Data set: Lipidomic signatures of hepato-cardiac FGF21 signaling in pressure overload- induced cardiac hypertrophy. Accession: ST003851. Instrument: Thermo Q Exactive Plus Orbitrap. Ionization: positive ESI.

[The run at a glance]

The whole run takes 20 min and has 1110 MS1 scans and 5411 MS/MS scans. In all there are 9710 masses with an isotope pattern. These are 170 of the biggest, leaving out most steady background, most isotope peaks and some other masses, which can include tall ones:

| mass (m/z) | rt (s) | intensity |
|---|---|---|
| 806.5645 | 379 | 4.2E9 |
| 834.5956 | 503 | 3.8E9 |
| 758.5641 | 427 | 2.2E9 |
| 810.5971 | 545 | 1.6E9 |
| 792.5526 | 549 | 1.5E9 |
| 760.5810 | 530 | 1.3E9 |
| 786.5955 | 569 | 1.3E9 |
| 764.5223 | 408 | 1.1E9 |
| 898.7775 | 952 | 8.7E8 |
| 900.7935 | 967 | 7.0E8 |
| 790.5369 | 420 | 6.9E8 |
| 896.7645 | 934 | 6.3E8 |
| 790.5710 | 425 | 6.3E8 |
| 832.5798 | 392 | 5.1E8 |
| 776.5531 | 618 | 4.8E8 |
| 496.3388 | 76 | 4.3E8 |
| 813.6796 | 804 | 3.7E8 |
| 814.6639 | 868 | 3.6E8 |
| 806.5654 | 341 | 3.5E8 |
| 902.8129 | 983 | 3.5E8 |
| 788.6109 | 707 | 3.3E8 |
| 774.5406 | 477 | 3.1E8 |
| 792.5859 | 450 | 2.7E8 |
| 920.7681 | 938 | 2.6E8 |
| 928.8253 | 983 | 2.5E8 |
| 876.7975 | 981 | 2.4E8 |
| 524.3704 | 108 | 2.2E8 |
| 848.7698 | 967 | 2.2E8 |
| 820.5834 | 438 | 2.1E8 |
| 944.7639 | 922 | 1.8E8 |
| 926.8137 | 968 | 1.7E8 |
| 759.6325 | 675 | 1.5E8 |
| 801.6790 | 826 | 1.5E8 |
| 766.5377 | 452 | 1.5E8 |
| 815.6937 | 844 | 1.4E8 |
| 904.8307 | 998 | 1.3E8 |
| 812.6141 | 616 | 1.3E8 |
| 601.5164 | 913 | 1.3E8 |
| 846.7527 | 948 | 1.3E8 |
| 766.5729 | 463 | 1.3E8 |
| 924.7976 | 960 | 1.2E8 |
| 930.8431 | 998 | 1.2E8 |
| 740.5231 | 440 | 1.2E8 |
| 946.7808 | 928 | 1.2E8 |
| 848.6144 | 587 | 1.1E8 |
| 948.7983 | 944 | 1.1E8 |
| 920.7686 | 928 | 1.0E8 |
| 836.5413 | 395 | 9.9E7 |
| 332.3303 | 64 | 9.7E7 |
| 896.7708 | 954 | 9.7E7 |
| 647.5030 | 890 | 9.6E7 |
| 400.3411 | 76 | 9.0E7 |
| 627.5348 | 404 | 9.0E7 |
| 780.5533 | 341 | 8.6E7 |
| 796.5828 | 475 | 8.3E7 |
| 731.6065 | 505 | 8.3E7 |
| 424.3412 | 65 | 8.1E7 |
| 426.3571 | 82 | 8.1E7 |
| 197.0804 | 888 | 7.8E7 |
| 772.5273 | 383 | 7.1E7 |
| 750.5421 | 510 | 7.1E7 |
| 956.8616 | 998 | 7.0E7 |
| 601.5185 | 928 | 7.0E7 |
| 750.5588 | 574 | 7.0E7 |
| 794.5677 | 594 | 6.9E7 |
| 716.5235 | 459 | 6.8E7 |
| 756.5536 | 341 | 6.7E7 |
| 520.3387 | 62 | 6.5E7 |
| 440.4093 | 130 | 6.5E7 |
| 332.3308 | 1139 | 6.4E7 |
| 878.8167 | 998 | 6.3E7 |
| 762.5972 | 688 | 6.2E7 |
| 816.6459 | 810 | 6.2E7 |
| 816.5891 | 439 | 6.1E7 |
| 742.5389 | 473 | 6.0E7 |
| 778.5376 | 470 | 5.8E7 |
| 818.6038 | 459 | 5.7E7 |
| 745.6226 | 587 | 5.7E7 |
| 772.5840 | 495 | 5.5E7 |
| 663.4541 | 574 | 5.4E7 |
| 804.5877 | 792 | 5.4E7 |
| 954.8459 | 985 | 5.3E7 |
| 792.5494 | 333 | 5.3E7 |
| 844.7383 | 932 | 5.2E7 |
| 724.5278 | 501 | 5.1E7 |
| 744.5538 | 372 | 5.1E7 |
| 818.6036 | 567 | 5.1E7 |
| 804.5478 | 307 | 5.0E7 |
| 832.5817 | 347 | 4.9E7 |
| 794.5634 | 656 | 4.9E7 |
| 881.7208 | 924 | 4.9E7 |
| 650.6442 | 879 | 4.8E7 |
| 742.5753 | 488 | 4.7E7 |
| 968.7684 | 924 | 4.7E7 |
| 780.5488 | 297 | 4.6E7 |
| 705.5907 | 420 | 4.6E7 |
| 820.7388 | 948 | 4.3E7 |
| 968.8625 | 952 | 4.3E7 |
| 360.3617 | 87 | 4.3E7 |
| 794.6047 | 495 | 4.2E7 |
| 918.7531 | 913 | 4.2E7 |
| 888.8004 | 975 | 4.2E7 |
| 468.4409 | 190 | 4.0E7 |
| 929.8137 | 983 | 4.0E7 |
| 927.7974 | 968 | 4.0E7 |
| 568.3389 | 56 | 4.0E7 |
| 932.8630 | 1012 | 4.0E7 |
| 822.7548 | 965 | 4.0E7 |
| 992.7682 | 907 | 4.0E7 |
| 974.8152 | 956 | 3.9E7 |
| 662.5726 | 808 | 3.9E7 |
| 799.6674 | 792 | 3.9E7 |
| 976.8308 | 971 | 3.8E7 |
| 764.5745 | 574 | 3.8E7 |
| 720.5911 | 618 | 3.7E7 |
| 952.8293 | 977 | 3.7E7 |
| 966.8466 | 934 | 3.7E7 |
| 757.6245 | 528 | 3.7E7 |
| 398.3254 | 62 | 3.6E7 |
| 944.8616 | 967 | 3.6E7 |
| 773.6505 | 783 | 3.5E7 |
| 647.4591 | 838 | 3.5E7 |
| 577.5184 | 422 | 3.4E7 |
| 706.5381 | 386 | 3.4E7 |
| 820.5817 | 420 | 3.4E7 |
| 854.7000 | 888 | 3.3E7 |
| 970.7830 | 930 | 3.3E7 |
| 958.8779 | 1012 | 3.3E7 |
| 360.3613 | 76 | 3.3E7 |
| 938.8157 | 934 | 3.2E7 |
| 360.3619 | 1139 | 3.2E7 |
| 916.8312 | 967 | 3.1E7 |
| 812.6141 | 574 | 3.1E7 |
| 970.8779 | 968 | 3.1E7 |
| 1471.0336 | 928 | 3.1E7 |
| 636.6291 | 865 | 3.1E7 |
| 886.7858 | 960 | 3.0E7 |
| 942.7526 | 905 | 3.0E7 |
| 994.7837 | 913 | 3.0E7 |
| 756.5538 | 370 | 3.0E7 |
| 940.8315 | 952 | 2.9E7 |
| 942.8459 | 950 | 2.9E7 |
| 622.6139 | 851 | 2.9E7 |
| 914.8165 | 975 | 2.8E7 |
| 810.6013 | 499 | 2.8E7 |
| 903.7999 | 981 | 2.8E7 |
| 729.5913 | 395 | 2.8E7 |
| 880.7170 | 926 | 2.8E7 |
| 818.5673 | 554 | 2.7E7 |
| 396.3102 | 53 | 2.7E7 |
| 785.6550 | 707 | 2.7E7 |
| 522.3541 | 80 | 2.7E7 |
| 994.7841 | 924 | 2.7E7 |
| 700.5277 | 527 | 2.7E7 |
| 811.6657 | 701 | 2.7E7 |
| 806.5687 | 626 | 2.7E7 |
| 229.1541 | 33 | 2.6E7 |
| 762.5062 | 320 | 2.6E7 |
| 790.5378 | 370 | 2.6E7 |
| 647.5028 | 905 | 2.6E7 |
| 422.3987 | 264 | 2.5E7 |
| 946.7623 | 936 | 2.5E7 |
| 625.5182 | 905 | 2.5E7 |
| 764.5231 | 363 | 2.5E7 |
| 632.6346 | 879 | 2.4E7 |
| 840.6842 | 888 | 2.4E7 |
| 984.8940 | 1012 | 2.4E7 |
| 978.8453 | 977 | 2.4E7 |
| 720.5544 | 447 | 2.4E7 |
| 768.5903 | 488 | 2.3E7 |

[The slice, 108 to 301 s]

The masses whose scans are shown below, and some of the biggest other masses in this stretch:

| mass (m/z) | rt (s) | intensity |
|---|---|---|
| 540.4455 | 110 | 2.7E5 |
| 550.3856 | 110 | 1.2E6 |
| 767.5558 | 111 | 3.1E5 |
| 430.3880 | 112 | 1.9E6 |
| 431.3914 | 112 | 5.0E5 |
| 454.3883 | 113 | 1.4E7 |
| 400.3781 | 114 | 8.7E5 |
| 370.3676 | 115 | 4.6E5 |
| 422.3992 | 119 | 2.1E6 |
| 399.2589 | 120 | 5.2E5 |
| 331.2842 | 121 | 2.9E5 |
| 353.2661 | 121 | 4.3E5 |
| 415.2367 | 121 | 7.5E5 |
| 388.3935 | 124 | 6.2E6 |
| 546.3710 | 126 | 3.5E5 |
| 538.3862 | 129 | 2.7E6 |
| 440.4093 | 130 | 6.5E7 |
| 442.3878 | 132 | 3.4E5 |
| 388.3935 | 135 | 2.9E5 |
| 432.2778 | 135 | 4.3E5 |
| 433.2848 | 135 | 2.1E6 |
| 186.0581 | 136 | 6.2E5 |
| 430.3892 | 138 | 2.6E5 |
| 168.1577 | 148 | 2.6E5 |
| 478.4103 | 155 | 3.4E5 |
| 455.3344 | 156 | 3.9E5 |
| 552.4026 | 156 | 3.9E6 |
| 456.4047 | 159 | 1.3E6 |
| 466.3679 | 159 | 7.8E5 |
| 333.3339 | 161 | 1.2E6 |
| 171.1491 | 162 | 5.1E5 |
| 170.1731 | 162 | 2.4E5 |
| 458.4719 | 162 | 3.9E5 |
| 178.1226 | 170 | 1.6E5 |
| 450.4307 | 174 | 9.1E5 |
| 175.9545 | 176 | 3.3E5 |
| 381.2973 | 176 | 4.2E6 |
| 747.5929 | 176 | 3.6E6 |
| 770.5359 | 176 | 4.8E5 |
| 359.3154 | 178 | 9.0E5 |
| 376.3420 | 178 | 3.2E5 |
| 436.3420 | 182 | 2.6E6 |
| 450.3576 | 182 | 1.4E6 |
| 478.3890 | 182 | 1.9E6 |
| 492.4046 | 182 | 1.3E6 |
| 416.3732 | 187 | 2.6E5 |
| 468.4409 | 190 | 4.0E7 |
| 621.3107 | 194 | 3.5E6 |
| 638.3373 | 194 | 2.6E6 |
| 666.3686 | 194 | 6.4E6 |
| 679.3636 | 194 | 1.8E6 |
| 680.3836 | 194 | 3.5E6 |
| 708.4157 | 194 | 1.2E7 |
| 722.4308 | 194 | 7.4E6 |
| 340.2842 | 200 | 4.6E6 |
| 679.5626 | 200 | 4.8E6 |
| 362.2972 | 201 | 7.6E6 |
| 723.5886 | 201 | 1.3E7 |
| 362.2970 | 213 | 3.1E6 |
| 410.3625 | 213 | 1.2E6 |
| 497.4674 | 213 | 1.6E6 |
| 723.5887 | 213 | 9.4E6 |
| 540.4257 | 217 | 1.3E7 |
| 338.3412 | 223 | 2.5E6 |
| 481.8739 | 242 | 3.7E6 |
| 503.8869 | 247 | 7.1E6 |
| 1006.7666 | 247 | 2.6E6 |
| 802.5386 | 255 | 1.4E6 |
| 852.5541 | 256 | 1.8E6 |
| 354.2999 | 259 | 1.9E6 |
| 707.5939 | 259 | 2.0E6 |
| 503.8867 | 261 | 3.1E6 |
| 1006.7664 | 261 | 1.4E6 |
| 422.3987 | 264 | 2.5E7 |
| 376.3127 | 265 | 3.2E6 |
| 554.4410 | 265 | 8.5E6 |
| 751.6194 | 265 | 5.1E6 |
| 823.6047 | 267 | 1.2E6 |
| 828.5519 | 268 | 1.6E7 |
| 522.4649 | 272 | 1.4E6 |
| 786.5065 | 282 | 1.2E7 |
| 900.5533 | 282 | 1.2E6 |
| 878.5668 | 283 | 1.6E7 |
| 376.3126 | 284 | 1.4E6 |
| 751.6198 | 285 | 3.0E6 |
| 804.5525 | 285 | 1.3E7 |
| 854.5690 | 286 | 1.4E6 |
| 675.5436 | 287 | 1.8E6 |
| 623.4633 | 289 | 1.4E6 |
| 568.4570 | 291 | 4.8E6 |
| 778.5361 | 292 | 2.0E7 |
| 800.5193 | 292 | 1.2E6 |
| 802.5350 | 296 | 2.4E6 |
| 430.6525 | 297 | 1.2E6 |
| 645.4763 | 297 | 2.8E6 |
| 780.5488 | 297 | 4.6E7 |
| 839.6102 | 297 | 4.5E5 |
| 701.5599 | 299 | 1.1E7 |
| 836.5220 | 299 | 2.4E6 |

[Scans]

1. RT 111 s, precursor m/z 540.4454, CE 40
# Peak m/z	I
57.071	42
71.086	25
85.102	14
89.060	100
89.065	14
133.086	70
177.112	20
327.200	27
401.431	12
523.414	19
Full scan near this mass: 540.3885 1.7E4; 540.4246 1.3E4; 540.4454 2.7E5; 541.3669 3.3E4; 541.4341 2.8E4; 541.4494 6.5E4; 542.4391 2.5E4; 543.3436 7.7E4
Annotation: [M+NH4]+ of C28H58O8; a weak lead is CCCCCCCCCCCCCCOCCOCCOCCOCCOCCOCCOCCO or something close to it. Class: Organooxygen compounds.
Annotated peaks: 327.200 C14H31O8+; 85.102 C6H13+; 71.086 C5H11+; 57.071 C4H9+

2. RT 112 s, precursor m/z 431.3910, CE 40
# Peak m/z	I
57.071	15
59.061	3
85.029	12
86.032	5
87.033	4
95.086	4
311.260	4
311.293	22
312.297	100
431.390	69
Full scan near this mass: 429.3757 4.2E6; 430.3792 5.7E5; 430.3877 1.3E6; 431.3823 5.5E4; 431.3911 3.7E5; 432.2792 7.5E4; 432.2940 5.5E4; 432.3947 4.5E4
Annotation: Ion formula probably C25H52NO4+. The selected precursor is its M+1 isotope peak.

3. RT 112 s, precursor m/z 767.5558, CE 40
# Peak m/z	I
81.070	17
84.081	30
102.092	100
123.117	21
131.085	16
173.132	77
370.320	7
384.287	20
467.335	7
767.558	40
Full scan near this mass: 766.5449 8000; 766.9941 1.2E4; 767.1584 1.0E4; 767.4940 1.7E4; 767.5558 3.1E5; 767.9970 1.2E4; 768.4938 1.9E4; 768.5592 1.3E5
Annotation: Fragments with one fitting formula: 131.085 C10H11+, 123.117 C9H15+, 84.081 C5H10N+, 81.070 C6H9+.

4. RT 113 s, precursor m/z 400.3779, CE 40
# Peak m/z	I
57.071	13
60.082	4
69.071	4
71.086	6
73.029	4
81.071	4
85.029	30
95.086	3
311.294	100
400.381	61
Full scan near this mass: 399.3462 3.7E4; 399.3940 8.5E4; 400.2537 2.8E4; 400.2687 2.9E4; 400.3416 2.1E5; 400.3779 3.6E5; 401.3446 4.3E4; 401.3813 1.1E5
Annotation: C24H50NO3+; most likely C24H50NO3 as [M]+. No structure assigned.
Annotated peaks: 400.381 C24H50NO3+ (precursor); 311.294 C20H39O2+ loss of C4H11NO; 85.029 C4H5O2+; 71.086 C5H11+; 60.082 C3H10N+; 57.071 C4H9+
Ranked candidates for C24H50NO3 [M]+: 0.49 2-hydroxyethyl-dimethyl-(2-octadecanoyloxyethyl)azanium, CCCCCCCCCCCCCCCCCC(=O)OCC[N+](C)(C)CCO; 0.51 not listed

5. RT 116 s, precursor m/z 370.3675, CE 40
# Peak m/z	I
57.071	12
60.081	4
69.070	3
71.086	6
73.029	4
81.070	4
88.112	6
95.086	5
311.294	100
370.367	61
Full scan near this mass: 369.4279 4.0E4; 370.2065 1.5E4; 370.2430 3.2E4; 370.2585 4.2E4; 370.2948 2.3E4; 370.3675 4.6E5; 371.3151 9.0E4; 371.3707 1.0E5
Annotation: Likely Choline stearate, CCCCCCCCCCCCCCCCCC(=O)OCC[N+](C)(C)C or a close isomer (C23H48NO2, [M]+). Class: Organonitrogen compounds.
Annotated peaks: 370.367 C23H48NO2+ (precursor); 311.294 C20H39O2+ loss of C3H9N; 95.086 C7H11+; 88.112 C5H14N+; 71.086 C5H11+; 57.071 C4H9+

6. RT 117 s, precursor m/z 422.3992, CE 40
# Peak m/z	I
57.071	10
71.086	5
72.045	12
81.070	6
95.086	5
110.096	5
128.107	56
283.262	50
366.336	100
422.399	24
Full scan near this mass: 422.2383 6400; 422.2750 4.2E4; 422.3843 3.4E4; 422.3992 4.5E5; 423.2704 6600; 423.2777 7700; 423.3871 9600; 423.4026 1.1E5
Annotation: Ion formula probably C27H52NO2+.
Annotated peaks: 422.399 C27H52NO2+ (precursor); 366.336 C23H44NO2+ loss of C4H8; 283.262 C18H35O2+ loss of C9H17N; 128.107 C7H14NO+; 110.096 C7H12N+; 95.086 C7H11+; 81.070 C6H9+; 72.045 C3H6NO+; 71.086 C5H11+; 57.071 C4H9+

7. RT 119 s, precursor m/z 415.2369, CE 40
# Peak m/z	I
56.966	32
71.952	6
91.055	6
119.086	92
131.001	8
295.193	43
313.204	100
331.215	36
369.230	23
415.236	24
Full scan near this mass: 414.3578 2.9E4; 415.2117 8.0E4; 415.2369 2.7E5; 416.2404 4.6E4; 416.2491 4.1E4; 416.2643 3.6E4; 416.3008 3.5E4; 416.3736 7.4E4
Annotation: Fragments with one fitting formula: 119.086 C9H11+, 91.055 C7H7+.

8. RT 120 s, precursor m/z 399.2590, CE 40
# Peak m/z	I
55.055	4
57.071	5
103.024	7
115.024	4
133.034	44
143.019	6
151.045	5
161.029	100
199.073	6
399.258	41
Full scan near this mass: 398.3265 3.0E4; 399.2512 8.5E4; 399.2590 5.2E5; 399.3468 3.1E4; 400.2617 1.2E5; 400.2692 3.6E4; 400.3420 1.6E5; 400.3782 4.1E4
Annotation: Ion formula probably C19H35N4O5+. The call may need more than this one scan.

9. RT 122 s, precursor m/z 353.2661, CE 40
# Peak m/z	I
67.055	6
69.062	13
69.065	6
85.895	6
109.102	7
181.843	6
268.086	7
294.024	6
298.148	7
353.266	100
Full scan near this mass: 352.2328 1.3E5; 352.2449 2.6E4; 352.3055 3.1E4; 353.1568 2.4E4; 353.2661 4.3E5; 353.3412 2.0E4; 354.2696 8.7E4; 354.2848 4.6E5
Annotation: Ion formula probably C19H38NaO4+. This scan alone may not settle the call.

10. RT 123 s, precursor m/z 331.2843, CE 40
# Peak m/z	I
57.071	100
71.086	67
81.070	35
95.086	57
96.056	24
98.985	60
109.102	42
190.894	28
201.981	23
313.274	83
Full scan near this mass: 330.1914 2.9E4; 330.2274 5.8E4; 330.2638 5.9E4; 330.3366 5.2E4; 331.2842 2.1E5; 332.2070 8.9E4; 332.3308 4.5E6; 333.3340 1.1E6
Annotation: Tentatively the lipid MG 16:0 (C19H38O4, [M+H]+).
Annotated peaks: 313.274 C19H37O3+ loss of H2O; 109.102 C8H13+; 95.086 C7H11+; 81.070 C6H9+; 71.086 C5H11+; 57.071 C4H9+

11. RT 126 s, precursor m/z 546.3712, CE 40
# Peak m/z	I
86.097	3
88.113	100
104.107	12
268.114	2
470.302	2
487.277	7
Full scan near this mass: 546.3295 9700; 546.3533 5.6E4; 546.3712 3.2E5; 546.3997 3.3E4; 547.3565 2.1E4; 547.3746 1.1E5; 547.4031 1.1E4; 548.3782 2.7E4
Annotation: Fragments with one fitting formula: 104.107 C5H14NO+, 88.113 C5H14N+.

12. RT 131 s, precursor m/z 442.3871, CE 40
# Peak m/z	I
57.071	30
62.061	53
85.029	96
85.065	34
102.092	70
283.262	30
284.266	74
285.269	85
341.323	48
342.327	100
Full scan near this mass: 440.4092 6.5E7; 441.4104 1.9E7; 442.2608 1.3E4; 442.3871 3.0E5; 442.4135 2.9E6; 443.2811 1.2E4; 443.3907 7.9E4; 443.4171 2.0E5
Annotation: Fragments with one fitting formula: 85.065 C5H9O+, 85.029 C4H5O2+, 62.061 C2H8NO+, 57.071 C4H9+. The spectrum may be mixed.

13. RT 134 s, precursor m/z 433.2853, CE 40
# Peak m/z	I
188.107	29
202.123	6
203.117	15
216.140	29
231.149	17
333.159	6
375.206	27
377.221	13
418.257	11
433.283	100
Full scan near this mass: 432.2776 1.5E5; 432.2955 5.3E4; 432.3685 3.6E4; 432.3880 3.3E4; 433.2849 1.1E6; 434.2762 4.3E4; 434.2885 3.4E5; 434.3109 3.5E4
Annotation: [M+H]+ of C28H36N2O2, probably CCOc1ccc2c(c1)C(C)=CC(C)(C)N2c1cc(OCC)cc2c1NC(C)(C)C=C2C.
Annotated peaks: 433.283 C28H37N2O2+ (precursor); 377.221 C24H29N2O2+ loss of C4H8; 375.206 C24H27N2O2+ loss of C4H10; 333.159 C21H21N2O2+ loss of C7H16; 231.149 C14H19N2O+; 216.140 C14H18NO+; 203.117 C12H15N2O+; 202.123 C13H16NO+; 188.107 C12H14NO+
Ranked candidates for C28H36N2O2 [M+H]+: 0.79 CCOc1ccc2c(c1)C(C)=CC(C)(C)N2c1cc(OCC)cc2c1NC(C)(C)C=C2C; 0.21 not listed

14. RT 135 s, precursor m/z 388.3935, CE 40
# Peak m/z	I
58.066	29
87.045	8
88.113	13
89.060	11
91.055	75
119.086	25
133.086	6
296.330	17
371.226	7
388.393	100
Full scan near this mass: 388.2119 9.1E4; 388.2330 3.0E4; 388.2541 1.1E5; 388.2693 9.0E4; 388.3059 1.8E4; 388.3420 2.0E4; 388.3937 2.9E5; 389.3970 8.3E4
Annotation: Likely N-Benzyldimethylstearyl ammonium, CCCCCCCCCCCCCCCCCC[N+](C)(C)Cc1ccccc1 or a close isomer (C27H50N, [M]+). Class: Benzene and substituted derivatives. The spectrum may be mixed.
Annotated peaks: 388.393 C27H50N+ (precursor); 119.086 C9H11+; 91.055 C7H7+; 88.113 C5H14N+; 58.066 C3H8N+

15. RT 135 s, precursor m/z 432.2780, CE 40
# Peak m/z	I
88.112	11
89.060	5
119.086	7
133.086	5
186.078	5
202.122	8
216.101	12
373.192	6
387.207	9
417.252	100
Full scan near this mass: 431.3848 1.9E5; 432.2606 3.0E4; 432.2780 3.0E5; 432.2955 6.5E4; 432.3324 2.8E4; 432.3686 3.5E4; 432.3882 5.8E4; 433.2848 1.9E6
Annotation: Fragments with one fitting formula: 119.086 C9H11+, 88.112 C5H14N+.

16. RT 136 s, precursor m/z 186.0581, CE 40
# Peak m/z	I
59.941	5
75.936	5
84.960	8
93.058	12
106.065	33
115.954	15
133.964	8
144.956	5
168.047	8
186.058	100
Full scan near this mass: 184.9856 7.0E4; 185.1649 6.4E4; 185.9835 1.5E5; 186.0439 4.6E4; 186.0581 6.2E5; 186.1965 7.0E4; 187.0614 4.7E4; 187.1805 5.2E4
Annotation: Ion formula probably C8H12NO2S+. The call may need more than this one scan.

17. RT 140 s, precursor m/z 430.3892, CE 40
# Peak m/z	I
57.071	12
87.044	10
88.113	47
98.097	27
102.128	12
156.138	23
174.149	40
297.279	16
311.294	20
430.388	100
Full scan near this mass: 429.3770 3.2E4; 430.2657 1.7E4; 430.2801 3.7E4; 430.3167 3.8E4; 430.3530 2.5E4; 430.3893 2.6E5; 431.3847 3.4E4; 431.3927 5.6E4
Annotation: C25H52NO4+; most likely C25H51NO4 as [M+H]+. No structure assigned. Class: Fatty Acyls.
Annotated peaks: 430.388 C25H52NO4+ (precursor); 311.294 C20H39O2+ loss of C5H13NO2; 297.279 C19H37O2+ loss of C6H15NO2; 174.149 C9H20NO2+; 156.138 C9H18NO+; 102.128 C6H16N+; 98.097 C6H12N+; 88.113 C5H14N+; 87.044 C4H7O2+; 57.071 C4H9+
Ranked candidates for C25H51NO4 [M+H]+: 0.15 CCCCCCCCCCCCCCCC(=O)OC(C)CN(CC(C)O)CC(C)O (in silico); 0.85 not listed

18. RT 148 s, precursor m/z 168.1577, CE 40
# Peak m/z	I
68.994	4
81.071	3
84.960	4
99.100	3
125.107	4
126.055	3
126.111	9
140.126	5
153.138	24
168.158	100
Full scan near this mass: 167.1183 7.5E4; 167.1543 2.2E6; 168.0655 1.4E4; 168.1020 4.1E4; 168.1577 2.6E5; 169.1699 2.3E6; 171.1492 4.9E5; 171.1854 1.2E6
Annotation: The ion is C10H19N2+. The selected precursor is its M+1 isotope peak.

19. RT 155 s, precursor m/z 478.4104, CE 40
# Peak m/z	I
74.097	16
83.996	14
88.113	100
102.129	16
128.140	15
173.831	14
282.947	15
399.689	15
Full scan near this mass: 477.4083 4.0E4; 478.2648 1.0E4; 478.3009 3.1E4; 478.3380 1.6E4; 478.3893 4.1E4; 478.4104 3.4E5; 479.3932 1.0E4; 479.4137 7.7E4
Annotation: Fragments with one fitting formula: 102.129 C6H16N+, 88.113 C5H14N+, 74.097 C4H12N+. Formula candidates: C26H56NO6+, score 0.31.

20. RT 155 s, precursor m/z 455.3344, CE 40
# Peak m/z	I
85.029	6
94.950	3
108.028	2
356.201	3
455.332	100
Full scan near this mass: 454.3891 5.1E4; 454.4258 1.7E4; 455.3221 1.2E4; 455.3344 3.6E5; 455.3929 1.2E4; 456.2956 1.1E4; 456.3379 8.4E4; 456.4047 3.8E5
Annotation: Ion formula probably C24H48NaO6+. This ion alone may not settle the call.

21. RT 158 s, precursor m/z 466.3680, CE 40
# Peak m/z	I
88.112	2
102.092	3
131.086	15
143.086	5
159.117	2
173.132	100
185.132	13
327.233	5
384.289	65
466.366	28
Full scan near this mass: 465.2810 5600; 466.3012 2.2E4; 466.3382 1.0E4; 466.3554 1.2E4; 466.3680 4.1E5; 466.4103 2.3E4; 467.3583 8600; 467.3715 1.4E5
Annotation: Formula candidates: C31H48NO2+, score 0.88. If C31H48NO2+: assigned ions: 384.289 C25H38NO2+, 327.233 C22H31O2+, 173.132 C13H17+, 143.086 C11H11+, 131.086 C10H11+.

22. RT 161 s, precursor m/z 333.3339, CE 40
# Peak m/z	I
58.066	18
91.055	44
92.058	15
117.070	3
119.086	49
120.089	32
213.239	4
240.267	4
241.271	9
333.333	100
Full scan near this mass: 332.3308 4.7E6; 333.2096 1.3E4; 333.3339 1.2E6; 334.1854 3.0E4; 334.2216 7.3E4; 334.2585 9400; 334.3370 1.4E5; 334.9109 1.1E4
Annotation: Ion formula probably C23H42N+. The selected precursor is its M+1 isotope peak.

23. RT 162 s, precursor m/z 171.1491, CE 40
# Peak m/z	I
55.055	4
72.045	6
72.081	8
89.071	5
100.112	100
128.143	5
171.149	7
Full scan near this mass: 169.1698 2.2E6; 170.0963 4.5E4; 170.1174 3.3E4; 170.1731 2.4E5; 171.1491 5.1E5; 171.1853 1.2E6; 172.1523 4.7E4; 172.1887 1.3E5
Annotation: C9H19N2O+; most likely C9H18N2O as [M+H]+. No structure assigned. The spectrum may be mixed.
Annotated peaks: 171.149 C9H19N2O+ (precursor); 128.143 C8H18N+ loss of HNCO; 100.112 C6H14N+ loss of C3H5NO; 89.071 C3H9N2O+ loss of C6H10; 72.081 C4H10N+ loss of C5H9NO; 72.045 C3H6NO+ loss of C6H13N; 55.055 C4H7+ loss of C5H12N2O
Ranked candidates for C9H18N2O [M+H]+: 0.21 2-amino-N-cyclohexylpropanamide, CC(N)C(=O)NC1CCCCC1; 0.79 not listed

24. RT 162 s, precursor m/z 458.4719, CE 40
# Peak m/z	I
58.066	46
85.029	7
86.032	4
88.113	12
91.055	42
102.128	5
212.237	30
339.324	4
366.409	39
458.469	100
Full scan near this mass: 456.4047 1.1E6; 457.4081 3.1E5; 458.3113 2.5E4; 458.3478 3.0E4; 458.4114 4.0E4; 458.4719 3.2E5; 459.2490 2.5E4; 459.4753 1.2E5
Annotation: Formula candidates: C32H60N+, score 0.88. If C32H60N+: fragment formulas: 366.409 C25H52N+, 212.237 C14H30N+, 102.128 C6H16N+, 91.055 C7H7+, 88.113 C5H14N+, 58.066 C3H8N+.

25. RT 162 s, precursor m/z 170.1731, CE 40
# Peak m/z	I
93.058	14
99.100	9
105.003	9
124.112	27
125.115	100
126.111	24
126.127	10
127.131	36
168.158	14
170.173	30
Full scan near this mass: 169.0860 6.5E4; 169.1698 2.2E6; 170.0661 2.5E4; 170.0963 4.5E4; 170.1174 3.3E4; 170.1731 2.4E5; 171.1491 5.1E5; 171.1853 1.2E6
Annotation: The ion is C10H21N2+. The selected precursor is its M+1 isotope peak.

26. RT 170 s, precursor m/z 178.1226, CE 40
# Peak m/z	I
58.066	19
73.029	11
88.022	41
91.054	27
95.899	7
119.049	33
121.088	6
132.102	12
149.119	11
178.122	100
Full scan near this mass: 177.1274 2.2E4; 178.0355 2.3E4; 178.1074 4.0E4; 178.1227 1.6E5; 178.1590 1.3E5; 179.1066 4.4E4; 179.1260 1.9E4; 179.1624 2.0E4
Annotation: The ion is C11H16NO+. This ion alone may not settle the call. The spectrum may be mixed.

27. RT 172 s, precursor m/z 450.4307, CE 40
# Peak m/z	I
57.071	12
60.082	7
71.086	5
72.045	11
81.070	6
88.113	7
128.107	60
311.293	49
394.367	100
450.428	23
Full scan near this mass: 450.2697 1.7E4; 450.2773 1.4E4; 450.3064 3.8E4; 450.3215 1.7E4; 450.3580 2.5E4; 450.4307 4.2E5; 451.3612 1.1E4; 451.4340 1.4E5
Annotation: Ion formula probably C29H56NO2+. This ion alone may not settle the call.
Annotated peaks: 450.428 C29H56NO2+ (precursor); 394.367 C25H48NO2+ loss of C4H8; 128.107 C7H14NO+; 88.113 C5H14N+; 81.070 C6H9+; 72.045 C3H6NO+; 71.086 C5H11+; 60.082 C3H10N+; 57.071 C4H9+

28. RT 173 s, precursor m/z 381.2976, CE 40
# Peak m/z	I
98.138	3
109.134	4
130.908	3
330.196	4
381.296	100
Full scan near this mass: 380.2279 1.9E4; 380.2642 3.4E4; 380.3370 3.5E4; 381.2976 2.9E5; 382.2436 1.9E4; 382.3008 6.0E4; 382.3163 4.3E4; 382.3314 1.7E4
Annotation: The ion is C21H42NaO4+. This ion alone may not settle the call.

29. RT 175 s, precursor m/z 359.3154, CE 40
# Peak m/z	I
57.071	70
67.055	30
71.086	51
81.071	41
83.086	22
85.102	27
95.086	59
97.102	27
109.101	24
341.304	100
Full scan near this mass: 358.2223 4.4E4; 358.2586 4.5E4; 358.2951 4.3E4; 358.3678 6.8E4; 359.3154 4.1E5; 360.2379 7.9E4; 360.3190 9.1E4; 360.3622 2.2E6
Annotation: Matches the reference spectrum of MG 18:0: C21H42O4, ion [M+H]+. Compound class: monoacylglycerol.
Annotated peaks: 341.304 C21H41O3+ loss of H2O; 109.101 C8H13+; 97.102 C7H13+; 95.086 C7H11+; 85.102 C6H13+; 83.086 C6H11+; 81.071 C6H9+; 71.086 C5H11+; 67.055 C5H7+; 57.071 C4H9+

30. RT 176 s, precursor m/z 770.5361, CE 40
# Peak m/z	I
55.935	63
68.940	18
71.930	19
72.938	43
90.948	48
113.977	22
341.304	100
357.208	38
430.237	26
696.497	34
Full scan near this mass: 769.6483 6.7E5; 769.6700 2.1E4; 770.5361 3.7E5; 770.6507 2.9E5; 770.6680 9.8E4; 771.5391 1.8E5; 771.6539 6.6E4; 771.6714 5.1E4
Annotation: Unassigned. The spectrum may be mixed.

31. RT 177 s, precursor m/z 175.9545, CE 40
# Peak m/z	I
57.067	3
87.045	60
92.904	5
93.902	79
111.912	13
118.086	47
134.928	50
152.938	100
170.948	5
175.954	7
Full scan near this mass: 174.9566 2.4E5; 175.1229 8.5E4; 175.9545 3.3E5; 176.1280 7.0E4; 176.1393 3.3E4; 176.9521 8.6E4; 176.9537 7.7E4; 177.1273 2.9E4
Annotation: Reads as inorganic or metal-containing ion.

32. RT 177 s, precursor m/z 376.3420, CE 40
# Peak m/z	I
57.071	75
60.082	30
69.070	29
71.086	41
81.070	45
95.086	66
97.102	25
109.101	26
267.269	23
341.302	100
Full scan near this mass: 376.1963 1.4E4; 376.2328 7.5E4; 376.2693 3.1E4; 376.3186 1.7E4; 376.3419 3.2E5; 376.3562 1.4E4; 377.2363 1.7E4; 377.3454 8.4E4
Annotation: Appears at about the same time as scan 29, and the two masses fit one molecule, C21H42O4, as [M+H]+ there and [M+NH4]+ here. So this ion is probably C21H46NO4+.
Annotated peaks: 267.269 C18H35O+; 109.101 C8H13+; 97.102 C7H13+; 95.086 C7H11+; 81.070 C6H9+; 71.086 C5H11+; 69.070 C5H9+; 57.071 C4H9+

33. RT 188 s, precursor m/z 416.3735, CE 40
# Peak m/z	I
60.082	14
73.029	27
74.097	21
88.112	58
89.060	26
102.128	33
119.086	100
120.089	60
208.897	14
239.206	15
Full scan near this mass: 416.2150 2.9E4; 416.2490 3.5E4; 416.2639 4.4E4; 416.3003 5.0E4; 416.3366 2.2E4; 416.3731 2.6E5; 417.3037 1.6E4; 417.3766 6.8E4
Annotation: Ion formula probably C24H50NO4+.
Annotated peaks: 119.086 C9H11+; 102.128 C6H16N+; 88.112 C5H14N+; 74.097 C4H12N+; 73.029 C3H5O2+; 60.082 C3H10N+

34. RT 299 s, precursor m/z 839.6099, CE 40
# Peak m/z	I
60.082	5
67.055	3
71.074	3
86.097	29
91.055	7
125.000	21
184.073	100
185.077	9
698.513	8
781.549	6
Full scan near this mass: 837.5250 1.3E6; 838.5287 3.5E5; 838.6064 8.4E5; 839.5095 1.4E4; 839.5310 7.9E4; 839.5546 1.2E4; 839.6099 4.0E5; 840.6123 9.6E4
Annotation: Fragments with one fitting formula: 91.055 C7H7+, 86.097 C5H12N+.

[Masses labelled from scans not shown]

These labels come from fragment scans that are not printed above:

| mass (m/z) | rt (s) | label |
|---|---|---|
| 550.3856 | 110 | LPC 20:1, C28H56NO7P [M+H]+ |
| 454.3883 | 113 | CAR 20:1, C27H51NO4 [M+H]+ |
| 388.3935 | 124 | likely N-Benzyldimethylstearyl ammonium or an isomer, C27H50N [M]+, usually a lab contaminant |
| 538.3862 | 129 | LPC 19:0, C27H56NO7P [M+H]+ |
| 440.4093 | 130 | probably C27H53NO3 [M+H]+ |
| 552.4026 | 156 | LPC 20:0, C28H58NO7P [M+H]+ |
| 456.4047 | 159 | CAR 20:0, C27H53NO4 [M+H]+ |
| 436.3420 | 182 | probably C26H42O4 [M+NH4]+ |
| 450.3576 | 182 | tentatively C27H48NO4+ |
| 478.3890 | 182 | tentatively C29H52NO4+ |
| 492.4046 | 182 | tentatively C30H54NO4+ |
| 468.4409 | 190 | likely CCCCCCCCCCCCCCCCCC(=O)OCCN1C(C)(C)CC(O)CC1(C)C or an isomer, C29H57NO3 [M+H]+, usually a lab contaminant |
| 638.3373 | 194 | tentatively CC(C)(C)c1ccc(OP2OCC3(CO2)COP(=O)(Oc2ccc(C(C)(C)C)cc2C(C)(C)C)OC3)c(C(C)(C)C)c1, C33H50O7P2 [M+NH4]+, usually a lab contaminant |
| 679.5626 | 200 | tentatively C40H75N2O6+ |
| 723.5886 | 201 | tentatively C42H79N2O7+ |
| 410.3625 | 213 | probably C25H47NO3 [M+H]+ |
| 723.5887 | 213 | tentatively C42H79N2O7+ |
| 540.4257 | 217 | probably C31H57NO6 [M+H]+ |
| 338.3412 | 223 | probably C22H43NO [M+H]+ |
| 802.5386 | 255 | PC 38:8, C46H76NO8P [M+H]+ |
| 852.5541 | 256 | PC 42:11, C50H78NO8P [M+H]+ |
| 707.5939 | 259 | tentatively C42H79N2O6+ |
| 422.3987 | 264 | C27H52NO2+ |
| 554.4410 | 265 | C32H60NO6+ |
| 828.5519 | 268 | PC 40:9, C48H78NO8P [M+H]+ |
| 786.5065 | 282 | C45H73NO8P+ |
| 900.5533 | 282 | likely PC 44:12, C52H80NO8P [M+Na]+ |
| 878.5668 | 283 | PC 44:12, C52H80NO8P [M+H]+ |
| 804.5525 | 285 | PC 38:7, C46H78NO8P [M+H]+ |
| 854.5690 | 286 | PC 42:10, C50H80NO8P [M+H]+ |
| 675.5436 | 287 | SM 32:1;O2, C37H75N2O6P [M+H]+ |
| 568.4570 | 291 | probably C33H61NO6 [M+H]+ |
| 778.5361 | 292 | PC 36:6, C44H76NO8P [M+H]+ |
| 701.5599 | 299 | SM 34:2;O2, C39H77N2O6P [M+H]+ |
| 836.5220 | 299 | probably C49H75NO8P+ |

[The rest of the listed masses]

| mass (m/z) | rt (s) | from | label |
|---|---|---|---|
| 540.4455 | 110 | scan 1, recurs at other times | tentatively CCCCCCCCCCCCCCOCCOCCOCCOCCOCCOCCOCCO or an isomer, C28H58O8 [M+NH4]+, usually a lab contaminant (perhaps background, or a peak's tail) |
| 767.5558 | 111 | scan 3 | not assigned |
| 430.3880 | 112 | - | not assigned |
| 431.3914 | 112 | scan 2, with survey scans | probably an isotope peak of 430.3880 |
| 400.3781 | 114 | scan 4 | probably C24H50NO3 [M]+ |
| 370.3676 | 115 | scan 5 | likely Choline stearate or an isomer, C23H48NO2 [M]+ |
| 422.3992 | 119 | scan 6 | tentatively C27H52NO2+ |
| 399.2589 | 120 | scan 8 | tentatively C19H35N4O5+ |
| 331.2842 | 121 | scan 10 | tentatively MG 16:0, C19H38O4 [M+H]+ |
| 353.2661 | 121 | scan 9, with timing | probably [M+Na]+ of the molecule that gives 331.2842 (tentatively MG 16:0) |
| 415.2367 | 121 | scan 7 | not assigned |
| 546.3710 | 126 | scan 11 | not assigned |
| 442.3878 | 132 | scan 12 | not assigned |
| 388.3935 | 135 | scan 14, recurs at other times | likely N-Benzyldimethylstearyl ammonium or an isomer, C27H50N [M]+ (the spectrum may be mixed), usually a lab contaminant (perhaps background, or a peak's tail) |
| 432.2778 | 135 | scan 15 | not assigned |
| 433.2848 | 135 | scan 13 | likely CCOc1ccc2c(c1)C(C)=CC(C)(C)N2c1cc(OCC)cc2c1NC(C)(C)C=C2C, C28H36N2O2 [M+H]+, usually a lab contaminant |
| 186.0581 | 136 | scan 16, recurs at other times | tentatively C8H12NO2S+ (perhaps background, or a peak's tail) |
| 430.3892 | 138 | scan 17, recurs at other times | probably C25H51NO4 [M+H]+ (perhaps background, or a peak's tail) |
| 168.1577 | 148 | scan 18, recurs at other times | perhaps an isotope peak of C10H19N2+ (perhaps background, or a peak's tail) |
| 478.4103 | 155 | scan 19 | not assigned |
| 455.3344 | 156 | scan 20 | tentatively C24H48NaO6+ |
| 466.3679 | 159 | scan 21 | not assigned |
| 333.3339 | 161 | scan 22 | perhaps an isotope peak of C23H42N+ |
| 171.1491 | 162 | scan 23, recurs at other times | probably C9H18N2O [M+H]+ (the spectrum may be mixed) (perhaps background, or a peak's tail) |
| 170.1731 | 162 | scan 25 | perhaps an isotope peak of C10H21N2+ |
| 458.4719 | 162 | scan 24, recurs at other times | not assigned (perhaps background, or a peak's tail) |
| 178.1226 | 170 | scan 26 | probably C11H16NO+ (the spectrum may be mixed) |
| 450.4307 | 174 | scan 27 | tentatively C29H56NO2+ |
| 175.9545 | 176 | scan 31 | probably an inorganic or metal-containing ion |
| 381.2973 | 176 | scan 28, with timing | probably [M+Na]+ of the molecule that gives 359.3154 (putatively MG 18:0) |
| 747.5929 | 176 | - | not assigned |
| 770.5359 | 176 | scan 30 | not assigned |
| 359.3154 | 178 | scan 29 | putatively MG 18:0, C21H42O4 [M+H]+ |
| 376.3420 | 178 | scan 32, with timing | probably [M+NH4]+ of the molecule that gives 359.3154 (putatively MG 18:0) |
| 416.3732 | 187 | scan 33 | tentatively C24H50NO4+ |
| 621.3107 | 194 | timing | probably [M+H]+ of the molecule that gives 638.3373 (C33H50O7P2), usually a lab contaminant |
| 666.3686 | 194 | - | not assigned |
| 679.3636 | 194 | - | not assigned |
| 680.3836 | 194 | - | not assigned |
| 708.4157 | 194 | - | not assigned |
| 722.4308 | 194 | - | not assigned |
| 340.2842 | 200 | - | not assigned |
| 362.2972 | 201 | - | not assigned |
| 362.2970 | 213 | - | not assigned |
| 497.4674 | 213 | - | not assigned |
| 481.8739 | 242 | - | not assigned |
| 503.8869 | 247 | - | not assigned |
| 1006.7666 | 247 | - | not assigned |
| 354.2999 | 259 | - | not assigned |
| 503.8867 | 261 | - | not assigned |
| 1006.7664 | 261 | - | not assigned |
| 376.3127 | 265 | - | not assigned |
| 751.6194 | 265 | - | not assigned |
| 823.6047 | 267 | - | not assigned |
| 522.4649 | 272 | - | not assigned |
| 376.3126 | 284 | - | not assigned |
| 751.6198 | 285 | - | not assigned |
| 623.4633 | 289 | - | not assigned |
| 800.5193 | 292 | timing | probably [M+Na]+ of the molecule that gives 778.5361 (PC 36:6) |
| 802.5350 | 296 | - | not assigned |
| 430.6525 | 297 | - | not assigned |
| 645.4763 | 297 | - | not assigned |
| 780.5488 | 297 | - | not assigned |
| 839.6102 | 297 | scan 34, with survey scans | probably an isotope peak of 838.6067 |

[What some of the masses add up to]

- At 121 s, 2 masses probably come from one molecule, tentatively MG 16:0 (C19H38O4): 331.2842 [M+H]+ and 353.2661 [M+Na]+.
- At 178 s, 3 masses probably come from one molecule, putatively MG 18:0 (C21H42O4): 359.3154 [M+H]+, 381.2973 [M+Na]+ and 376.3420 [M+NH4]+.
- At 194 s, 2 masses probably come from one molecule, tentatively CC(C)(C)c1ccc(OP2OCC3(CO2)COP(=O)(Oc2ccc(C(C)(C)C)cc2C(C)(C)C)OC3)c(C(C)(C)C)c1 (C33H50O7P2), usually a lab contaminant: 638.3373 [M+NH4]+ and 621.3107 [M+H]+.
- At 292 s, 2 masses probably come from one molecule, PC 36:6 (C44H76NO8P): 778.5361 [M+H]+ and 800.5193 [M+Na]+.